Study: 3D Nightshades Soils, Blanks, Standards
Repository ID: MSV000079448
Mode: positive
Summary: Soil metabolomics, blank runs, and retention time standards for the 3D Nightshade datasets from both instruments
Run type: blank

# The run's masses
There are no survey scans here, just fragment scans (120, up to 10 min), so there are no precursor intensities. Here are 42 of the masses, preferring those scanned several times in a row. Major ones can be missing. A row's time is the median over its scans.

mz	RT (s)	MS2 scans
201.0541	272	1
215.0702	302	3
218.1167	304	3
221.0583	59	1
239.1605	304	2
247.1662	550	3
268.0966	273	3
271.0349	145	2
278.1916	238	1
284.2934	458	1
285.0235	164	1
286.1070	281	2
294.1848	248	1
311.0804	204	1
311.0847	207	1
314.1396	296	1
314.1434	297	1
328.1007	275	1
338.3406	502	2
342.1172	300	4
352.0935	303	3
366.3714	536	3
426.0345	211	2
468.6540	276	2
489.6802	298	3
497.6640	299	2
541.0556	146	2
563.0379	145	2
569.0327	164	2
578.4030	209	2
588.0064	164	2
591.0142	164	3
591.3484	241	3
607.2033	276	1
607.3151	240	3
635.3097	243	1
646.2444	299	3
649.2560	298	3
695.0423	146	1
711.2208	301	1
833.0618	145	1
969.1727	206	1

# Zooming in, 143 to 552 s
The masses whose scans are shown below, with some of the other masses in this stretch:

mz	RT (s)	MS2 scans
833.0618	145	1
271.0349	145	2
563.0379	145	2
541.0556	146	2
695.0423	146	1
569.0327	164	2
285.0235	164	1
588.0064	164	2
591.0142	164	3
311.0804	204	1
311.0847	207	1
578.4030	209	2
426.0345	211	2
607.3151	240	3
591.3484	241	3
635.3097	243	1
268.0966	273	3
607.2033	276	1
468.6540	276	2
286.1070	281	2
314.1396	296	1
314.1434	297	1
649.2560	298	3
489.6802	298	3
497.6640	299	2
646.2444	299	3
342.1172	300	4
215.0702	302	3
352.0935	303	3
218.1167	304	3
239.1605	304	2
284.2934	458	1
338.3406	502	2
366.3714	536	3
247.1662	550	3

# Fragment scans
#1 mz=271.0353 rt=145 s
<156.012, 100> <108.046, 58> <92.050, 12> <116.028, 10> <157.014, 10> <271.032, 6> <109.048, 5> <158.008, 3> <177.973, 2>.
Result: Likely sulfamethizole, Cc1nnc(NS(=O)(=O)c2ccc(N)cc2)s1 (C9H10N4O2S2, [M+H]+). Confidence 0.72.
Assigned peaks: 271.032 C9H11N4O2S2+ precursor; 156.012 C6H6NO2S+; 116.028 C3H6N3S+; 108.046 C6H6NO+; 92.050 C6H6N+
Structure candidates for C9H10N4O2S2 [M+H]+, most likely first: 72% sulfamethizole, Cc1nnc(NS(=O)(=O)c2ccc(N)cc2)s1; 28% not listed

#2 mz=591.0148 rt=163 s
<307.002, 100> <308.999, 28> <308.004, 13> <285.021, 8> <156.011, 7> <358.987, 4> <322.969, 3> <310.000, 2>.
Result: Ion formula C20H18Cl2N8NaO4S2+; adduct and structure open.

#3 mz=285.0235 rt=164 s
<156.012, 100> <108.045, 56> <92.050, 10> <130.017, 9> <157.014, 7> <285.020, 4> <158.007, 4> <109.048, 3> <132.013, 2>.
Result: Likely Sulfachloropyridazine, Nc1ccc(S(=O)(=O)Nc2ccc(Cl)nn2)cc1 (C10H9ClN4O2S, [M+H]+). Confidence 0.83. Likely class: Benzene and substituted derivatives.
Assigned peaks: 285.020 C10H10ClN4O2S+ precursor; 156.012 C6H6NO2S+; 130.017 C4H5ClN3+; 108.045 C6H6NO+; 92.050 C6H6N+
Structure candidates for C10H9ClN4O2S [M+H]+, most likely first: 83% Sulfachloropyridazine, Nc1ccc(S(=O)(=O)Nc2ccc(Cl)nn2)cc1; 6% Sulfaclozine, Nc1ccc(S(=O)(=O)Nc2cncc(Cl)n2)cc1; 11% not listed

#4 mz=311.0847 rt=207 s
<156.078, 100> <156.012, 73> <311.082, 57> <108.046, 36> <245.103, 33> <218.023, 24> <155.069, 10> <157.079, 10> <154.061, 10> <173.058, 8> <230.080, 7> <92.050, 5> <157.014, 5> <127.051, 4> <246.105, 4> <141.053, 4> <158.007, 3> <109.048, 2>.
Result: Likely Sulfadimethoxine, COc1cc(NS(=O)(=O)c2ccc(N)cc2)nc(OC)n1 (C12H14N4O4S, [M+H]+). Confidence 0.79. Likely class: Benzene and substituted derivatives.
Assigned peaks: 311.082 C12H15N4O4S+ precursor; 245.103 C12H13N4O2+; 218.023 C6H8N3O4S+; 156.012 C6H6NO2S+; 154.061 C6H8N3O2+; 108.046 C6H6NO+; 92.050 C6H6N+
Structure candidates for C12H14N4O4S [M+H]+, most likely first: 79% Sulfadimethoxine, COc1cc(NS(=O)(=O)c2ccc(N)cc2)nc(OC)n1; 9% sulphamoprine, COc1cc(OC)nc(NS(=O)(=O)c2ccc(N)cc2)n1; 5% Sulfadoxine, COc1ncnc(NS(=O)(=O)c2ccc(N)cc2)c1OC; 7% not listed

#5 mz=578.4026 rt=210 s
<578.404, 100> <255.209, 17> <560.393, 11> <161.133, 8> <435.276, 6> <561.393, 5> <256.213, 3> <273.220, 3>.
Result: [M+H]+ of C33H55NO7; probably CC1CCC2(NC1)OC1CC3C4CCC5CC(OC6OC(CO)C(O)C(O)C6O)CCC5(C)C4CCC3(C)C1C2C or a near isomer. Confidence 0.70. Likely class: Steroids and steroid derivatives.
Assigned peaks: 578.404 C33H56NO7+ precursor; 560.393 C33H54NO6+; 435.276 C25H39O6+; 273.220 C19H29O+; 255.209 C19H27+; 161.133 C12H17+

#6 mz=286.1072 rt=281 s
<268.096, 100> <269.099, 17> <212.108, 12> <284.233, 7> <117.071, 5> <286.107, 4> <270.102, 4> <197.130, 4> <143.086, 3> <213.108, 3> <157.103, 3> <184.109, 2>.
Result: Likely Coumarin 343, O=C(O)c1cc2cc3c4c(c2oc1=O)CCCN4CCC3 (C16H15NO4, [M+H]+). Confidence 0.82. Likely class: Coumarins and derivatives.
Assigned peaks: 286.107 C16H16NO4+ precursor; 268.096 C16H14NO3+; 212.108 C14H14NO+; 117.071 C9H9+
Structure candidates for C16H15NO4 [M+H]+, most likely first: 82% Coumarin 343, O=C(O)c1cc2cc3c4c(c2oc1=O)CCCN4CCC3; 18% not listed

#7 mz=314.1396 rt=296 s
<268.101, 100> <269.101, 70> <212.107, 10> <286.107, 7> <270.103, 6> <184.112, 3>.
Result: Reads as calcium adduct ion (CaC17H24NO2+). Confidence 0.59.

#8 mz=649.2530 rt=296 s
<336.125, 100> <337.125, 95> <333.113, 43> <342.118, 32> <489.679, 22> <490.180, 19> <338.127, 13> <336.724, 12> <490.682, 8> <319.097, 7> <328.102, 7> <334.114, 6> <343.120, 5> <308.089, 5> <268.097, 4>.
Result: Best ion formula, uncertain: C36H38N2NaO8+. This scan alone may not settle the call. Confidence 0.83.

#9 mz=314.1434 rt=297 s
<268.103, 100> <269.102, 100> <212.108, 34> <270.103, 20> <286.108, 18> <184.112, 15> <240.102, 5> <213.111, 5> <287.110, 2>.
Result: Reads as calcium adduct ion (CaC17H24NO2+). Confidence 0.59.

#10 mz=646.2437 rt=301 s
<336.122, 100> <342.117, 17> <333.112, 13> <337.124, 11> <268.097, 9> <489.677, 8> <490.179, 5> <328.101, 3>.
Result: Candidate ion formulas, none certain: C39H36NO8+, score 0.13. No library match.

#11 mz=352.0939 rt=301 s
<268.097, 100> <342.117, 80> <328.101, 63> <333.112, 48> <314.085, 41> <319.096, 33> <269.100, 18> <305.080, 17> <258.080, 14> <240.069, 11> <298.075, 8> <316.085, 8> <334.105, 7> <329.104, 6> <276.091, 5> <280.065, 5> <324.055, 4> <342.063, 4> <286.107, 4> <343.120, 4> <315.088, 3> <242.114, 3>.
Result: Likely Coumarin 314, CCOC(=O)c1cc2cc3c4c(c2oc1=O)CCCN4CCC3 (C18H19NO4, [M+K]+). Much of the strong signal is not assigned to this ion.

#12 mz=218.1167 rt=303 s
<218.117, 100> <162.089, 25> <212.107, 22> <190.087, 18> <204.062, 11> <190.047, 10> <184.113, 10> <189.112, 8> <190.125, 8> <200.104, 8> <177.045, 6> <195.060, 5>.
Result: Ion formula C13H16NO2+; adduct and structure open. This scan alone may not settle the call.

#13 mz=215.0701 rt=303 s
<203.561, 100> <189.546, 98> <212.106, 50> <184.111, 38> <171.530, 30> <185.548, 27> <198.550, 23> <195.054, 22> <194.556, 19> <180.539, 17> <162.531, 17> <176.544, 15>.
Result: Best ion formula, uncertain: C13H11O3+. Much of the strong signal is not assigned to this ion.

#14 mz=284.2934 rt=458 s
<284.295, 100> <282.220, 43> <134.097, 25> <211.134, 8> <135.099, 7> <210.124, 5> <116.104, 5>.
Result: Best ion formula, uncertain: C18H38NO+.

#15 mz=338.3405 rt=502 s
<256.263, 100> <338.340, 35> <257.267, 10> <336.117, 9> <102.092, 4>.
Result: [M+H]+ of C22H43NO; probably N-cyclohexylhexadecanamide, CCCCCCCCCCCCCCCC(=O)NC1CCCCC1 or a near isomer. Confidence 0.74. Likely class: Fatty Acyls.
Assigned peaks: 338.340 C22H44NO+ precursor; 256.263 C16H34NO+

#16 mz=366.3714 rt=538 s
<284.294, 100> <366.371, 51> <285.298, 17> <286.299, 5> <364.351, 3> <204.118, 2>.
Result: Tentatively N-cyclohexyloctadecanamide, CCCCCCCCCCCCCCCCCC(=O)NC1CCCCC1 or a related isomer (C24H47NO, [M+H]+). Confidence 0.66.
Assigned peaks: 366.371 C24H48NO+ precursor; 284.294 C18H38NO+

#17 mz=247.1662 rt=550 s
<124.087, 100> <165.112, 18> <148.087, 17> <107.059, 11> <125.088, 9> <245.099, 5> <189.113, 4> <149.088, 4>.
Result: Best ion formula, uncertain: C12H19N6+. Confidence 0.74.
Assigned peaks: 189.113 C10H13N4+; 165.112 C8H13N4+; 148.087 C8H10N3+; 124.087 C6H10N3+; 107.059 C6H7N2+

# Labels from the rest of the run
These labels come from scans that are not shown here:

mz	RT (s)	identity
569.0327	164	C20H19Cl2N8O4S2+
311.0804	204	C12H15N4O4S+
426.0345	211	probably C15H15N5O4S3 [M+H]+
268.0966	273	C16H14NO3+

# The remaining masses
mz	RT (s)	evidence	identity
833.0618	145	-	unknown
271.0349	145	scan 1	likely sulfamethizole, C9H10N4O2S2 [M+H]+, often an added standard
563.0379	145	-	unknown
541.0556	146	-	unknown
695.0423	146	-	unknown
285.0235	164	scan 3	likely Sulfachloropyridazine, C10H9ClN4O2S [M+H]+, often an added standard
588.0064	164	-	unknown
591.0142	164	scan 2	probably C20H18Cl2N8NaO4S2+
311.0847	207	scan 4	likely Sulfadimethoxine, C12H14N4O4S [M+H]+, often an added standard
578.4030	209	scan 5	likely CC1CCC2(NC1)OC1CC3C4CCC5CC(OC6OC(CO)C(O)C(O)C6O)CCC5(C)C4CCC3(C)C1C2C or an isomer, C33H55NO7 [M+H]+
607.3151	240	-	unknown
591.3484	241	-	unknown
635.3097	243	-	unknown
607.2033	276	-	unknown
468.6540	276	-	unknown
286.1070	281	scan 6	likely Coumarin 343, C16H15NO4 [M+H]+, usually a lab contaminant
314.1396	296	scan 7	probably a calcium adduct ion
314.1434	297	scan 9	probably a calcium adduct ion
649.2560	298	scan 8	tentatively C36H38N2NaO8+
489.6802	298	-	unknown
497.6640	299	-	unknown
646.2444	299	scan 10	unknown
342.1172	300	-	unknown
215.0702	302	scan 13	tentatively C13H11O3+ (the spectrum may be mixed)
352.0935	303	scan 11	likely Coumarin 314, C18H19NO4 [M+K]+ (the spectrum may be mixed), usually a lab contaminant
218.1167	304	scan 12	probably C13H16NO2+
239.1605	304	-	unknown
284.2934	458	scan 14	tentatively C18H38NO+
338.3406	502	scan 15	likely N-cyclohexylhexadecanamide or an isomer, C22H43NO [M+H]+, usually a lab contaminant
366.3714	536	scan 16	tentatively N-cyclohexyloctadecanamide or an isomer, C24H47NO [M+H]+, usually a lab contaminant
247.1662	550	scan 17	tentatively C12H19N6+